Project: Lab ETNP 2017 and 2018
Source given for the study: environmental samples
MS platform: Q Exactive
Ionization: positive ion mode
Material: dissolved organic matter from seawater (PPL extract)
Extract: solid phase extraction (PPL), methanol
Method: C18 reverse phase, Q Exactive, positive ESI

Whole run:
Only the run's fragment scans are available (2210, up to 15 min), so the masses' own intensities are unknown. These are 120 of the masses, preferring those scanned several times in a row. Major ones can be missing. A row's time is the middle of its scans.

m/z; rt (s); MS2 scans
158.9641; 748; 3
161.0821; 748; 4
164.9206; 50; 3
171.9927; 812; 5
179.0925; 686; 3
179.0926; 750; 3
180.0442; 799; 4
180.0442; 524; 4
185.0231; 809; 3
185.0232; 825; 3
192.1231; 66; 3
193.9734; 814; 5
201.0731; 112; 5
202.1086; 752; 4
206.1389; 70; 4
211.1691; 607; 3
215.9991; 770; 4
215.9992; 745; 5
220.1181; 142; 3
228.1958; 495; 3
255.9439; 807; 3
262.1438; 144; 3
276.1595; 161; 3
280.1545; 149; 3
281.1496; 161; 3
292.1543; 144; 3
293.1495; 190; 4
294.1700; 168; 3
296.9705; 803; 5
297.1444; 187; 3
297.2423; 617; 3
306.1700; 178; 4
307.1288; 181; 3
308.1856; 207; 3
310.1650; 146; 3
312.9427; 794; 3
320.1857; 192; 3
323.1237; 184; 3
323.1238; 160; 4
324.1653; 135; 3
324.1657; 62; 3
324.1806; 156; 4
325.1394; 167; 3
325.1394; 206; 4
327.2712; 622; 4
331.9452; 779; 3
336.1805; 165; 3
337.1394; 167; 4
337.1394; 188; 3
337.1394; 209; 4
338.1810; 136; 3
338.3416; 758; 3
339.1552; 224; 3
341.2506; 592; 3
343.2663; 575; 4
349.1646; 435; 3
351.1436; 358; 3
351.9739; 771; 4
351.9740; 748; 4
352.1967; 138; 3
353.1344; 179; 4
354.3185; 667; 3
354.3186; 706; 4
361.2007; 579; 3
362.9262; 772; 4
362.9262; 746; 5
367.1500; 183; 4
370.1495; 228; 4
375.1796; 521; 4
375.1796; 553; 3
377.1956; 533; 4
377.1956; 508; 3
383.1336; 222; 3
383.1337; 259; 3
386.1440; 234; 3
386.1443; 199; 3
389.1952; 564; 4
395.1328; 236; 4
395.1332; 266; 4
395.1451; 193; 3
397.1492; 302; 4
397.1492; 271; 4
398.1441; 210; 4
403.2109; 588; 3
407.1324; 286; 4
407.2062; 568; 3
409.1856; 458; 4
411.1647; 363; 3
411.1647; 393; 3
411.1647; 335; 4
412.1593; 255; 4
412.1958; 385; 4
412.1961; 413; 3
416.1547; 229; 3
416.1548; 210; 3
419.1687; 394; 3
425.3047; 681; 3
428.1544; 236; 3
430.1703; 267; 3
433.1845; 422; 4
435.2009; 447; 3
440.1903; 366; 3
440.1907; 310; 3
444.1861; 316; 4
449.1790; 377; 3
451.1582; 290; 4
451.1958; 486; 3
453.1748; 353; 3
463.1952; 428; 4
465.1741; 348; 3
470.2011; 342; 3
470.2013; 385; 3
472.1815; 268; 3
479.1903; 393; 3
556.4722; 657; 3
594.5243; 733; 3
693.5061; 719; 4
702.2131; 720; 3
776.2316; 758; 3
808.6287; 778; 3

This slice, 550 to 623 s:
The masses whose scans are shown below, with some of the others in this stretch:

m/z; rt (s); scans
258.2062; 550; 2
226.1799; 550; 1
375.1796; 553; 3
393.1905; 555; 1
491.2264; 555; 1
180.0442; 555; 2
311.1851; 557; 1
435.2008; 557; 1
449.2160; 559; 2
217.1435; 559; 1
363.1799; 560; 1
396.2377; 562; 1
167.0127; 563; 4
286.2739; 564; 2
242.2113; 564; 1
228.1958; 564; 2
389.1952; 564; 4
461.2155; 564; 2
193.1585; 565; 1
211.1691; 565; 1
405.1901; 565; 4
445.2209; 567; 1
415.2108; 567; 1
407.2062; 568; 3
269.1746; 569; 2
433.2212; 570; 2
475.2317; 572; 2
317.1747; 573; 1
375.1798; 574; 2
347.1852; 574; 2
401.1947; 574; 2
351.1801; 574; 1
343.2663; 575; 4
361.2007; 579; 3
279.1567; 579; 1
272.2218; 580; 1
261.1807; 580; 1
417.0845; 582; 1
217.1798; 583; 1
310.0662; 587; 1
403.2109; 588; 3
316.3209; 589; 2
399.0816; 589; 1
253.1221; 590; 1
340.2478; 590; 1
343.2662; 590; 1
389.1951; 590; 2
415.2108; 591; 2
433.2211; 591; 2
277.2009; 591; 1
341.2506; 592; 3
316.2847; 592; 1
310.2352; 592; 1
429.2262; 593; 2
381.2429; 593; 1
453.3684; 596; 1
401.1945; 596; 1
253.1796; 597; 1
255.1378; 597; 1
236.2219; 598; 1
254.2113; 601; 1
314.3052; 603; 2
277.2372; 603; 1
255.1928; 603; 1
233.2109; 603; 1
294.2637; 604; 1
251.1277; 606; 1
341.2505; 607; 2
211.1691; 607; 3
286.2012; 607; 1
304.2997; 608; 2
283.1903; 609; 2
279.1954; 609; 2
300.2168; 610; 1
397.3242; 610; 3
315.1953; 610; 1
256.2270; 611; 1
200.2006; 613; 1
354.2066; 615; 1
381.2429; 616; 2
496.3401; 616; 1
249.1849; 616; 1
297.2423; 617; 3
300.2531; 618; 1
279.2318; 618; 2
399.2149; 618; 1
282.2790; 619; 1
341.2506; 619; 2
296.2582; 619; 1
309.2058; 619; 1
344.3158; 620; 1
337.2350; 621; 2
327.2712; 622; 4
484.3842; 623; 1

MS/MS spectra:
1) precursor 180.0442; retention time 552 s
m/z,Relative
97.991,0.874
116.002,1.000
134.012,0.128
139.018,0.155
Probably not a sample metabolite as such: calcium adduct ion, CaC6H10N3O+.

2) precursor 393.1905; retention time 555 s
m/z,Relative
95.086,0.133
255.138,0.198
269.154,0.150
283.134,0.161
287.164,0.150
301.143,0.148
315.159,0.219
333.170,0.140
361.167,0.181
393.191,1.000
Ion C21H29O7+, likely [M+H]+ of C21H28O7; structure open.
Annotated peaks: 95.086 C7H11+ | 255.138 C17H19O2+ (C4H10O5 lost) | 269.154 C18H21O2+ (C3H8O5 lost) | 283.134 C18H19O3+ | 287.164 C18H23O3+ (C3H6O4 lost) | 301.143 C18H21O4+ (C3H8O3 lost) | 315.159 C19H23O4+ (C2H6O3 lost) | 333.170 C19H25O5+ (C2H4O2 lost) | 393.191 C21H29O7+ (precursor)

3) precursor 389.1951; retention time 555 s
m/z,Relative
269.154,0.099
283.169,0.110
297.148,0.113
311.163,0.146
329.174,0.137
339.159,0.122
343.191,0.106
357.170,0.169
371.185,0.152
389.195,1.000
The ion is C22H29O6+.
Annotated peaks: 269.154 C18H21O2+ (C4H8O4 lost) | 283.169 C19H23O2+ (C3H6O4 lost) | 297.148 C19H21O3+ (C3H8O3 lost) | 329.174 C20H25O4+ (C2H4O2 lost) | 339.159 C21H23O4+ | 343.191 C21H27O4+ (CH2O2 lost) | 357.170 C21H25O5+ (CH4O lost) | 371.185 C22H27O5+ (H2O lost) | 389.195 C22H29O6+ (precursor)

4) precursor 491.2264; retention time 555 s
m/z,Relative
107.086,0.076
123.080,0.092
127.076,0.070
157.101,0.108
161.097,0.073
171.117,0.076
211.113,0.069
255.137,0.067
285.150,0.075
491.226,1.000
Best ion formula, uncertain: C26H35O9+. A better scan would help confirm this.
Annotated peaks: 107.086 C8H11+ | 123.080 C8H11O+ | 127.076 C7H11O2+ | 157.101 C12H13+ | 161.097 C11H13O+ | 171.117 C13H15+ | 211.113 C15H15O+ | 255.137 C17H19O2+ | 491.226 C26H35O9+ (precursor)

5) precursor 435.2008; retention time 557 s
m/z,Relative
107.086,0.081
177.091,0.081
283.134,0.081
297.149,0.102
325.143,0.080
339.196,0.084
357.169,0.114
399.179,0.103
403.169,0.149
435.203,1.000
Best ion formula, uncertain: C23H31O8+.
Annotated peaks: 107.086 C8H11+ | 177.091 C11H13O2+ | 283.134 C18H19O3+ (C5H12O5 lost) | 297.149 C19H21O3+ (C4H10O5 lost) | 325.143 C20H21O4+ | 339.196 C22H27O3+ (CH4O5 lost) | 357.169 C21H25O5+ (C2H6O3 lost) | 435.203 C23H31O8+ (precursor)

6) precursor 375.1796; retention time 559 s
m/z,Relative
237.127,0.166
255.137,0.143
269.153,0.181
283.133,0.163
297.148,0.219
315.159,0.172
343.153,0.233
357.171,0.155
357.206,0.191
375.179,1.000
The ion is C21H27O6+.
Annotated peaks: 237.127 C17H17O+ (C4H10O5 lost) | 255.137 C17H19O2+ (C4H8O4 lost) | 269.153 C18H21O2+ (C3H6O4 lost) | 283.133 C18H19O3+ (C3H8O3 lost) | 297.148 C19H21O3+ (C2H6O3 lost) | 315.159 C19H23O4+ (C2H4O2 lost) | 343.153 C20H23O5+ (CH4O lost) | 375.179 C21H27O6+ (precursor)

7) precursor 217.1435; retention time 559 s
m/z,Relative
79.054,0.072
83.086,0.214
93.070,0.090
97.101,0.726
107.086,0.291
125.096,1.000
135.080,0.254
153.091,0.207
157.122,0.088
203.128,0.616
[M+H]+ of C11H20O4, probably Dimethyl azelate, COC(=O)CCCCCCCC(=O)OC. Likely class: Fatty Acyls.
Structure candidates for C11H20O4 [M+H]+, most likely first: Dimethyl azelate, COC(=O)CCCCCCCC(=O)OC: 0.71 | 10-Methoxy-10-oxodecanoic acid, COC(=O)CCCCCCCCC(=O)O: 0.04 | other: 0.25
Annotated peaks: 79.054 C6H7+ | 83.086 C6H11+ (C5H10O4 lost) | 93.070 C7H9+ | 97.101 C7H13+ (C4H8O4 lost) | 107.086 C8H11+ | 125.096 C8H13O+ (C3H8O3 lost) | 135.080 C9H11O+ | 153.091 C9H13O2+ | 157.122 C9H17O2+ from *CCCCCCCC(=O)OC | 203.128 C10H19O4+ (CH2 lost)

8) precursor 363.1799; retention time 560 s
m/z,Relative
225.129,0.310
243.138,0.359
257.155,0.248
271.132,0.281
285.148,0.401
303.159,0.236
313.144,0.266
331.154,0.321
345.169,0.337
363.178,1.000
Ion C20H27O6+, likely [M+H]+ of C20H26O6; structure open.
Annotated peaks: 243.138 C16H19O2+ (C4H8O4 lost) | 257.155 C17H21O2+ (C3H6O4 lost) | 271.132 C17H19O3+ (C3H8O3 lost) | 285.148 C18H21O3+ (C2H6O3 lost) | 303.159 C18H23O4+ (C2H4O2 lost) | 313.144 C19H21O4+ | 331.154 C19H23O5+ (CH4O lost) | 345.169 C20H25O5+ (H2O lost) | 363.178 C20H27O6+ (precursor)

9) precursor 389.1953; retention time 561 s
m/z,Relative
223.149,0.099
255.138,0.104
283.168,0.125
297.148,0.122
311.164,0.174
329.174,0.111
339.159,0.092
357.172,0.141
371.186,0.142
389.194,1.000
The ion is C22H29O6+.
Annotated peaks: 223.149 C17H19+ (C5H10O6 lost) | 255.138 C17H19O2+ (C5H10O4 lost) | 297.148 C19H21O3+ (C3H8O3 lost) | 311.164 C20H23O3+ (C2H6O3 lost) | 329.174 C20H25O4+ (C2H4O2 lost) | 339.159 C21H23O4+ | 371.186 C22H27O5+ (H2O lost) | 389.194 C22H29O6+ (precursor)

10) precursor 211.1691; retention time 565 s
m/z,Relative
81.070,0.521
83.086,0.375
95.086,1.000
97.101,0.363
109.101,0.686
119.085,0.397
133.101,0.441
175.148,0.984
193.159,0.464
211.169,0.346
Likely the lipid FA 13:1;O (C13H24O3, [M+H-H2O]+).
Annotated peaks: 81.070 C6H9+ (C7H14O2 lost) | 83.086 C6H11+ (C7H12O2 lost) | 95.086 C7H11+ (C6H12O2 lost) | 97.101 C7H13+ (C6H10O2 lost) | 109.101 C8H13+ (C5H10O2 lost) | 133.101 C10H13+ | 175.148 C13H19+ (2 H2O lost) | 193.159 C13H21O+ (H2O lost) | 211.169 C13H23O2+ (precursor)

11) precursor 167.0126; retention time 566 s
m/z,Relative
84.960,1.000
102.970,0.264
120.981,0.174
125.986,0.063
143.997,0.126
Likely inorganic or metal-containing ion.

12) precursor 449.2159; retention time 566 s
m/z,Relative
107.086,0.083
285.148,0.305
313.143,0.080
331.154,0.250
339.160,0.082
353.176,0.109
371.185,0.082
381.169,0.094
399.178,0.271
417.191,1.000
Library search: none. Ranked ion formulas (unconfirmed): C24H33O8+, score 0.27. By mass alone: 107.086 C8H11+.

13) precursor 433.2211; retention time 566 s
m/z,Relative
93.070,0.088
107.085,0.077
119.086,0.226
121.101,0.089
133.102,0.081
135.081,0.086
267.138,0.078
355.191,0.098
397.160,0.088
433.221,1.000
Best ion formula, uncertain: C24H33O7+.
Annotated peaks: 93.070 C7H9+ | 107.085 C8H11+ | 119.086 C9H11+ | 121.101 C9H13+ | 133.102 C10H13+ | 135.081 C9H11O+ | 267.138 C18H19O2+ (C6H14O5 lost) | 355.191 C22H27O4+ (C2H6O3 lost) | 433.221 C24H33O7+ (precursor)

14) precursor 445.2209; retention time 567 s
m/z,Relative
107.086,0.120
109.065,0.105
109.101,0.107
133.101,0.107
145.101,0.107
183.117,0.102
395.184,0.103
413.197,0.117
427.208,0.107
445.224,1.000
Best ion formula, uncertain: C25H33O7+.
Annotated peaks: 107.086 C8H11+ | 109.065 C7H9O+ | 109.101 C8H13+ | 133.101 C10H13+ | 145.101 C11H13+ | 183.117 C14H15+ | 445.224 C25H33O7+ (precursor)

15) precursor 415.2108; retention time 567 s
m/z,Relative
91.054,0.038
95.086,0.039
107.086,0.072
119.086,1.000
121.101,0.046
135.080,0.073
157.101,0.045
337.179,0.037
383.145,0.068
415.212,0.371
The ion is C24H31O6+.
Annotated peaks: 107.086 C8H11+ | 119.086 C9H11+ | 121.101 C9H13+ | 135.080 C9H11O+ | 157.101 C12H13+ | 415.212 C24H31O6+ (precursor)

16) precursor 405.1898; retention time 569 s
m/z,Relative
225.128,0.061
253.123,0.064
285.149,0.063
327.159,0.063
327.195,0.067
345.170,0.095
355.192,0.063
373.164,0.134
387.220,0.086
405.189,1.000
Ion C20H30NaO7+, likely [M+Na]+ of C20H30O7; structure open.
Annotated peaks: 253.123 C17H17O2+ | 285.149 C18H21O3+ | 327.159 C20H23O4+ | 345.170 C20H25O5+ | 405.189 C20H30NaO7+ (precursor)

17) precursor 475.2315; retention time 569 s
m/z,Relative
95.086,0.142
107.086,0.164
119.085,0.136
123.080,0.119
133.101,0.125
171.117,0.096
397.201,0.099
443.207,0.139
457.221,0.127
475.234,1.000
Best ion formula, uncertain: C26H35O8+.
Annotated peaks: 95.086 C7H11+ | 107.086 C8H11+ | 119.085 C9H11+ | 123.080 C8H11O+ | 133.101 C10H13+ | 171.117 C13H15+ | 397.201 C24H29O5+ (C2H6O3 lost) | 443.207 C25H31O7+ (CH4O lost) | 457.221 C26H33O7+ (H2O lost) | 475.234 C26H35O8+ (precursor)

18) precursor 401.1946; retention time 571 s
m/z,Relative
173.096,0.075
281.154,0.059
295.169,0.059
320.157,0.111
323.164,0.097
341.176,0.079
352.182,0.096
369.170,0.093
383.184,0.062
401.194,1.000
The ion is C23H29O6+. A better scan would help confirm this.
Annotated peaks: 173.096 C12H13O+ | 281.154 C19H21O2+ (C4H8O4 lost) | 295.169 C20H23O2+ (C3H6O4 lost) | 323.164 C21H23O3+ (C2H6O3 lost) | 369.170 C22H25O5+ (CH4O lost) | 383.184 C23H27O5+ (H2O lost) | 401.194 C23H29O6+ (precursor)

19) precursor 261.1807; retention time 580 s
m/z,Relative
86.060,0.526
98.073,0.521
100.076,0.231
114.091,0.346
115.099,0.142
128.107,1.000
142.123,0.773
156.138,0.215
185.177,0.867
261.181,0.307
Ion C12H25N2O4+, likely [M+H]+ of C12H24N2O4; structure open.
Annotated peaks: 86.060 C4H8NO+ (C8H17NO3 lost) | 100.076 C5H10NO+ (C7H15NO3 lost) | 114.091 C6H12NO+ (C6H13NO3 lost) | 128.107 C7H14NO+ (C5H11NO3 lost) | 142.123 C8H16NO+ (C4H9NO3 lost) | 156.138 C9H18NO+ (C3H7NO3 lost) | 261.181 C12H25N2O4+ (precursor)

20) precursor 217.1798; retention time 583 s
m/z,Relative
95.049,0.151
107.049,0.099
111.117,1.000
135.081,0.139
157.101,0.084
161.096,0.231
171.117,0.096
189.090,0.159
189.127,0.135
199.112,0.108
Ion C12H25O3+, likely [M+H]+ of C12H24O3; structure open.
Annotated peaks: 95.049 C6H7O+ | 111.117 C8H15+ (C4H10O3 lost)

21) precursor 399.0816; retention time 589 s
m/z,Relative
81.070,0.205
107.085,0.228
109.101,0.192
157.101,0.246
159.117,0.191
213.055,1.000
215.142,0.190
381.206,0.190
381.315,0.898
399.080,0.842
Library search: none. No formula scored well. By mass alone: 159.117 C12H15+, 157.101 C12H13+, 109.101 C8H13+, 107.085 C8H11+, 81.070 C6H9+.

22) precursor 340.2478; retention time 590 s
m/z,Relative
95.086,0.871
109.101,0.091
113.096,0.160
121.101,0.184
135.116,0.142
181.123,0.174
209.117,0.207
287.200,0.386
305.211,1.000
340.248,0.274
Ion C19H34NO4+, likely [M+NH4]+ of C19H30O4; structure open.
Annotated peaks: 95.086 C7H11+ | 109.101 C8H13+ | 113.096 C7H13O+ | 121.101 C9H13+ | 135.116 C10H15+ | 181.123 C11H17O2+ (C8H17NO2 lost) | 209.117 C12H17O3+ (C7H17NO lost) | 287.200 C19H27O2+ (2 H2O + NH3 lost) | 305.211 C19H29O3+ (H2O + NH3 lost) | 340.248 C19H34NO4+ (precursor)

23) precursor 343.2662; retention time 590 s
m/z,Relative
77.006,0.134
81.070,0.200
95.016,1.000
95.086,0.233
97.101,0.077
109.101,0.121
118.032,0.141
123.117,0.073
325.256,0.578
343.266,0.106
Ion C20H39O2S+, likely [M+H]+ of C20H38O2S; structure open.
Structure candidates for C20H38O2S [M+H]+, most likely first: CCCCCC=CCC=CCCCCCCCCS(=O)CCO (in silico): 0.18 | other: 0.82
Annotated peaks: 77.006 C2H5OS+ | 81.070 C6H9+ | 95.016 C2H7O2S+ | 95.086 C7H11+ | 97.101 C7H13+ | 109.101 C8H13+ | 123.117 C9H15+ | 325.256 C20H37OS+ (H2O lost) | 343.266 C20H39O2S+ (precursor)

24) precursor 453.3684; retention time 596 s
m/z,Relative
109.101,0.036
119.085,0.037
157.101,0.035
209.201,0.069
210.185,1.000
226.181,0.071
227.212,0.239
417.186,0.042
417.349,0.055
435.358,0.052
Best ion formula, uncertain: C26H49N2O4+.
Annotated peaks: 209.201 C13H25N2+ | 210.185 C13H24NO+ | 226.181 C13H24NO2+ | 227.212 C13H27N2O+ | 435.358 C26H47N2O3+ (H2O lost)

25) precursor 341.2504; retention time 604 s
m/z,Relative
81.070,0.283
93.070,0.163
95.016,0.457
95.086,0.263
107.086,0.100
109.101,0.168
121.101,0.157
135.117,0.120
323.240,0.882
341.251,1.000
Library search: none. Ranked ion formulas (unconfirmed): C20H37O2S+, score 0.29. Losses from the precursor: H2O to 323.240. By mass alone: 135.117 C10H15+, 121.101 C9H13+, 109.101 C8H13+, 107.086 C8H11+, 95.086 C7H11+, 93.070 C7H9+, 81.070 C6H9+.

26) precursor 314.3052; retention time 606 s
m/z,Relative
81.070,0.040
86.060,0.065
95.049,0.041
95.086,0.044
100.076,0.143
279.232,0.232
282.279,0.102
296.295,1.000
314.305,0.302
A weak lead: SPB 19:1;O2, C19H39NO2, [M+H]+.
Annotated peaks: 86.060 C4H8NO+ | 95.049 C6H7O+ | 95.086 C7H11+ | 100.076 C5H10NO+ | 282.279 C18H36NO+ (CH4O lost) | 296.295 C19H38NO+ (H2O lost) | 314.305 C19H40NO2+ (precursor)

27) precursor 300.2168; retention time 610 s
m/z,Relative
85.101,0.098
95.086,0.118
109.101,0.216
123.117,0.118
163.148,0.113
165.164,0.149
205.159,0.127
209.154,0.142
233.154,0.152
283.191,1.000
Ion C16H30NO4+, likely [M+NH4]+ of C16H26O4; structure open.
Annotated peaks: 85.101 C6H13+ | 95.086 C7H11+ | 109.101 C8H13+ (C8H17NO4 lost) | 123.117 C9H15+ (C7H15NO4 lost) | 163.148 C12H19+ (C4H11NO4 lost) | 165.164 C12H21+ (C4H9NO4 lost) | 205.159 C14H21O+ | 209.154 C13H21O2+ (C3H9NO2 lost) | 233.154 C15H21O2+ | 283.191 C16H27O4+ (NH3 lost)

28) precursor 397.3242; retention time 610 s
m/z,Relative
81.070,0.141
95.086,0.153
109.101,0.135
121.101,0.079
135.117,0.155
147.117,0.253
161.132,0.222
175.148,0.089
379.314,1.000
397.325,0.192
Formula only (level 4): C23H44N2OS, [M+H]+.
Annotated peaks: 81.070 C6H9+ | 95.086 C7H11+ | 109.101 C8H13+ | 121.101 C9H13+ | 135.117 C10H15+ | 147.117 C11H15+ | 161.132 C12H17+ | 175.148 C13H19+ | 379.314 C23H43N2S+ (H2O lost) | 397.325 C23H45N2OS+ (precursor)

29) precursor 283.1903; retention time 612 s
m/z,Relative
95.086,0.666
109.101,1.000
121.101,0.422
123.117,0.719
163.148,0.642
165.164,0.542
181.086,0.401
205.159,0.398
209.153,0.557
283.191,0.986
Appears at about the same time as scan 27, and the two masses fit one molecule, C16H26O4, as [M+NH4]+ there and [M+H]+ here. The ion is then C16H27O4+.
Annotated peaks: 95.086 C7H11+ (C9H16O4 lost) | 109.101 C8H13+ (C8H14O4 lost) | 121.101 C9H13+ (C7H14O4 lost) | 123.117 C9H15+ (C7H12O4 lost) | 163.148 C12H19+ (C4H8O4 lost) | 165.164 C12H21+ (C4H6O4 lost) | 181.086 C10H13O3+ (C6H14O lost) | 205.159 C14H21O+ (C2H6O3 lost) | 209.153 C13H21O2+ (C3H6O2 lost) | 283.191 C16H27O4+ (precursor)

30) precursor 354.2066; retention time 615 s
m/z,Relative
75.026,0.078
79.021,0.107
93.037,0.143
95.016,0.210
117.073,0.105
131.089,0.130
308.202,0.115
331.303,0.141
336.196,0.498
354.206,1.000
Best ion formula, uncertain: C22H28NO3+.

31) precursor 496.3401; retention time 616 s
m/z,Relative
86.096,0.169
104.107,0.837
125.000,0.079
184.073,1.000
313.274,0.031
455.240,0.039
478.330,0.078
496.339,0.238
Level 3: LPC 16:0 | C24H50NO7P | [M+H]+. The spectrum gives chain length, not branching or attachment site.
Annotated peaks: 86.096 C5H12N+ | 104.107 C5H14NO+ | 125.000 C2H6O4P+ | 184.073 C5H15NO4P+ | 478.330 C24H49NO6P+ (H2O lost) | 496.339 C24H51NO7P+ (precursor)

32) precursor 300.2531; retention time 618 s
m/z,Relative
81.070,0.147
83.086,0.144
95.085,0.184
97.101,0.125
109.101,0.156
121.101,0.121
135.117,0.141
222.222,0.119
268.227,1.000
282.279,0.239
Ion C17H34NO3+, likely [M+H]+ of C17H33NO3; structure open.
Annotated peaks: 81.070 C6H9+ | 83.086 C6H11+ | 95.085 C7H11+ | 97.101 C7H13+ | 109.101 C8H13+ (C9H21NO3 lost) | 121.101 C9H13+ | 135.117 C10H15+ | 222.222 C15H28N+ (C2H6O3 lost) | 268.227 C16H30NO2+ (CH4O lost)

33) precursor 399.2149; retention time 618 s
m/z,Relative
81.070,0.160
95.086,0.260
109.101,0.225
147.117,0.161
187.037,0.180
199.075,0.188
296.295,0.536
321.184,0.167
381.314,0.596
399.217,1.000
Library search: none. No formula scored well. By mass alone: 147.117 C11H15+, 109.101 C8H13+, 95.086 C7H11+, 81.070 C6H9+.

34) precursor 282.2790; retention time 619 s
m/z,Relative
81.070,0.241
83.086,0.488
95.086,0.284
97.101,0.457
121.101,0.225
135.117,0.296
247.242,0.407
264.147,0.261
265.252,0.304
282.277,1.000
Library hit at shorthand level: FA 18:1 amide | C18H35NO | [M+H]+. Compound class: fatty acid amide.
Annotated peaks: 81.070 C6H9+ | 83.086 C6H11+ (C12H25NO lost) | 95.086 C7H11+ (C11H25NO lost) | 97.101 C7H13+ (C11H23NO lost) | 121.101 C9H13+ | 135.117 C10H15+ | 247.242 C18H31+ (H2O + NH3 lost) | 265.252 C18H33O+ (NH3 lost) | 282.277 C18H36NO+ (precursor)

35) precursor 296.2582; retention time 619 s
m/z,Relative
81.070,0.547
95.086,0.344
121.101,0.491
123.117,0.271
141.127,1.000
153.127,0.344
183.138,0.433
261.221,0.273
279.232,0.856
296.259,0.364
The ion is C18H34NO2+.
Annotated peaks: 81.070 C6H9+ | 95.086 C7H11+ | 121.101 C9H13+ (C9H21NO2 lost) | 123.117 C9H15+ (C9H19NO2 lost) | 141.127 C9H17O+ (C9H17NO lost) | 153.127 C10H17O+ (C8H17NO lost) | 183.138 C11H19O2+ (C7H15N lost) | 261.221 C18H29O+ (H2O + NH3 lost) | 279.232 C18H31O2+ (NH3 lost) | 296.259 C18H34NO2+ (precursor)

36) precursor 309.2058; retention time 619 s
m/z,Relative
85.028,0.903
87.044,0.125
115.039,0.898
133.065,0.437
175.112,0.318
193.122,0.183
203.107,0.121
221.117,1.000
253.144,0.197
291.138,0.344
The ion is C18H29O4+.
Annotated peaks: 85.028 C4H5O2+ | 87.044 C4H7O2+ | 115.039 C5H7O3+ (C13H22O lost) | 133.065 C9H9O+ (C9H20O3 lost) | 175.112 C12H15O+ (C6H14O3 lost) | 193.122 C12H17O2+ (C6H12O2 lost) | 221.117 C13H17O3+ (C5H12O lost) | 253.144 C14H21O4+ (C4H8 lost)

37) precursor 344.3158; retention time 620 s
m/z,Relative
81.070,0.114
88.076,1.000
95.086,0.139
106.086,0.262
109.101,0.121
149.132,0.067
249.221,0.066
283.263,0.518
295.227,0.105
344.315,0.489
Ion C20H42NO3+, likely [M+H]+ of C20H41NO3; structure open. Likely class: Fatty Acyls.
Structure candidates for C20H41NO3 [M+H]+, most likely first: N,N-bis(2-hydroxyethyl)hexadecanamide, CCCCCCCCCCCCCCCC(=O)N(CCO)CCO: 0.45 | 2-(2-hydroxyethylamino)ethyl hexadecanoate, CCCCCCCCCCCCCCCC(=O)OCCNCCO (in silico): 0.05 | other: 0.50
Annotated peaks: 81.070 C6H9+ | 88.076 C4H10NO+ | 95.086 C7H11+ | 106.086 C4H12NO2+ | 109.101 C8H13+ | 149.132 C11H17+ | 249.221 C17H29O+ | 283.263 C18H35O2+ (C2H7NO lost) | 344.315 C20H42NO3+ (precursor)

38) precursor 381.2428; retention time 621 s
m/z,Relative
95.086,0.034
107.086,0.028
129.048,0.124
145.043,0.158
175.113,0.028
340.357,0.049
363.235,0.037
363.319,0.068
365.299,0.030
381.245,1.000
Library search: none. No formula scored well. By mass alone: 107.086 C8H11+, 95.086 C7H11+.

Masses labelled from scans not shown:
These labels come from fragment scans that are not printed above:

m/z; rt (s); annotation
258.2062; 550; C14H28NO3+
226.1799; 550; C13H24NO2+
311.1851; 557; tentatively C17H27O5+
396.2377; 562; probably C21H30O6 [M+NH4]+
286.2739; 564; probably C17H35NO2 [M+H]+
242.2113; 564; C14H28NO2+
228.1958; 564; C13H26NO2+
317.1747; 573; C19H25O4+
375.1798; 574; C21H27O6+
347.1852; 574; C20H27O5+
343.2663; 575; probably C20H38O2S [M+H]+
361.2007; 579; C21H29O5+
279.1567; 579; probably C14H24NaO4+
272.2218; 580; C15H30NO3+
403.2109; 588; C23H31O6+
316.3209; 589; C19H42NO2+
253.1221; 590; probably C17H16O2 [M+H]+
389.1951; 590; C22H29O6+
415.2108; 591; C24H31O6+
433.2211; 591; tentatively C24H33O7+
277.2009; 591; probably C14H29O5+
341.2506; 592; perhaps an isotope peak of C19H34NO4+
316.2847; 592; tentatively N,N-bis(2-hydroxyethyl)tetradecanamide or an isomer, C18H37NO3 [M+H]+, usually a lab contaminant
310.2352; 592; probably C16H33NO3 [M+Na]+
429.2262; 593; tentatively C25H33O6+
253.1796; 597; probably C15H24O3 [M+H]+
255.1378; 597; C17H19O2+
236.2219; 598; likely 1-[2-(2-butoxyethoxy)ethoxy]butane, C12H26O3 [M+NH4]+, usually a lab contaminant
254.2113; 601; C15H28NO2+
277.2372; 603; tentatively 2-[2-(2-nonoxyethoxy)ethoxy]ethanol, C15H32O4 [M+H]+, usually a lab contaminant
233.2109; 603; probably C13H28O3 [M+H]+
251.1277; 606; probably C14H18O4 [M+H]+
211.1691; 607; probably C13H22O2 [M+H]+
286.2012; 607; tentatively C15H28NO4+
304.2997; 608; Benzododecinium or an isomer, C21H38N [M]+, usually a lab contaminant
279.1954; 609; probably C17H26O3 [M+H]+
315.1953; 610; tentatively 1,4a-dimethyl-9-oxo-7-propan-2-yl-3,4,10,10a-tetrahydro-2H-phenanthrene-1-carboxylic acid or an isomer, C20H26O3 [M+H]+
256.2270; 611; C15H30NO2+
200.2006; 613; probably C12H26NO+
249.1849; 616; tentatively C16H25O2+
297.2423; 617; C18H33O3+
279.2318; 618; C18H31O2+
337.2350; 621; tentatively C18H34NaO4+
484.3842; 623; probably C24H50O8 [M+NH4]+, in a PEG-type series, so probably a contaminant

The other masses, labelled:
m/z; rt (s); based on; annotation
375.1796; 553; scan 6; C21H27O6+
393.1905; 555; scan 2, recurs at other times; probably C21H28O7 [M+H]+ (perhaps background, or a peak's tail)
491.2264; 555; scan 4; tentatively C26H35O9+
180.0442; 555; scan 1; probably a calcium adduct ion
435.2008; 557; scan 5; tentatively C23H31O8+
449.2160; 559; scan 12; not assigned
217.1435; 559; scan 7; likely Dimethyl azelate, C11H20O4 [M+H]+
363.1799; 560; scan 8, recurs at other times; probably C20H26O6 [M+H]+ (perhaps background, or a peak's tail)
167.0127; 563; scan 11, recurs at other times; probably an inorganic or metal-containing ion (perhaps background, or a peak's tail)
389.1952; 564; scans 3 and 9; C22H29O6+
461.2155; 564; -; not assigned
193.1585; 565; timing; probably [M+H-2H2O]+ of the molecule that gives 211.1691 (likely FA 13:1;O)
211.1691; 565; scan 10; likely FA 13:1;O, C13H24O3 [M+H-H2O]+
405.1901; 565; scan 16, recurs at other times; probably C20H30O7 [M+Na]+ (perhaps background, or a peak's tail)
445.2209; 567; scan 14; tentatively C25H33O7+
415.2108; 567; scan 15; C24H31O6+
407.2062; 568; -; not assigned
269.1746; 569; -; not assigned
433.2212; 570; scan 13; tentatively C24H33O7+
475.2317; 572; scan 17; tentatively C26H35O8+
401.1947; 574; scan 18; probably C23H29O6+
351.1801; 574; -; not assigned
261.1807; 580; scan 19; probably C12H24N2O4 [M+H]+
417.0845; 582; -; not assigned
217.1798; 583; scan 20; probably C12H24O3 [M+H]+
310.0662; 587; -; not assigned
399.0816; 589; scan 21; not assigned
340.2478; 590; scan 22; probably C19H30O4 [M+NH4]+
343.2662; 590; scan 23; probably C20H38O2S [M+H]+
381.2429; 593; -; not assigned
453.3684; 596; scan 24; tentatively C26H49N2O4+
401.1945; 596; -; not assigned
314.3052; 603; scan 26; tentatively SPB 19:1;O2, C19H39NO2 [M+H]+
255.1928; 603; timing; probably [M+Na]+ of the molecule that gives 233.2109 (C13H28O3)
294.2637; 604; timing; probably [M+NH4]+ of the molecule that gives 277.2372 (tentatively 2-[2-(2-nonoxyethoxy)ethoxy]ethanol), usually a lab contaminant
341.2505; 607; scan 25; not assigned
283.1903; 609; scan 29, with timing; probably [M+H]+ of the molecule that gives 300.2168 (C16H26O4)
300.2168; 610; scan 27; probably C16H26O4 [M+NH4]+
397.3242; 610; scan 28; probably C23H44N2OS [M+H]+
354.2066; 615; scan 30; tentatively C22H28NO3+
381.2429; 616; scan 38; not assigned
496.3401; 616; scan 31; LPC 16:0, C24H50NO7P [M+H]+
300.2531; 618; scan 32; probably C17H33NO3 [M+H]+
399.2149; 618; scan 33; not assigned
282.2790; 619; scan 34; putatively FA 18:1 amide, C18H35NO [M+H]+, usually a lab contaminant
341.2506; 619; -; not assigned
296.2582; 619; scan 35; C18H34NO2+
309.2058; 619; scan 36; C18H29O4+
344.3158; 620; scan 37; probably C20H41NO3 [M+H]+
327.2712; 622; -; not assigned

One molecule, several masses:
- At 565 s, 2 masses probably come from one molecule, likely FA 13:1;O (C13H24O3): 211.1691 [M+H-H2O]+ and 193.1585 [M+H-2H2O]+.
- At 603 s, 2 masses probably come from one molecule, tentatively 2-[2-(2-nonoxyethoxy)ethoxy]ethanol (C15H32O4), usually a lab contaminant: 277.2372 [M+H]+ and 294.2637 [M+NH4]+.
- At 603 s, 2 masses probably come from one molecule, C13H28O3: 233.2109 [M+H]+ and 255.1928 [M+Na]+.
- At 610 s, 2 masses probably come from one molecule, C16H26O4: 300.2168 [M+NH4]+ and 283.1903 [M+H]+.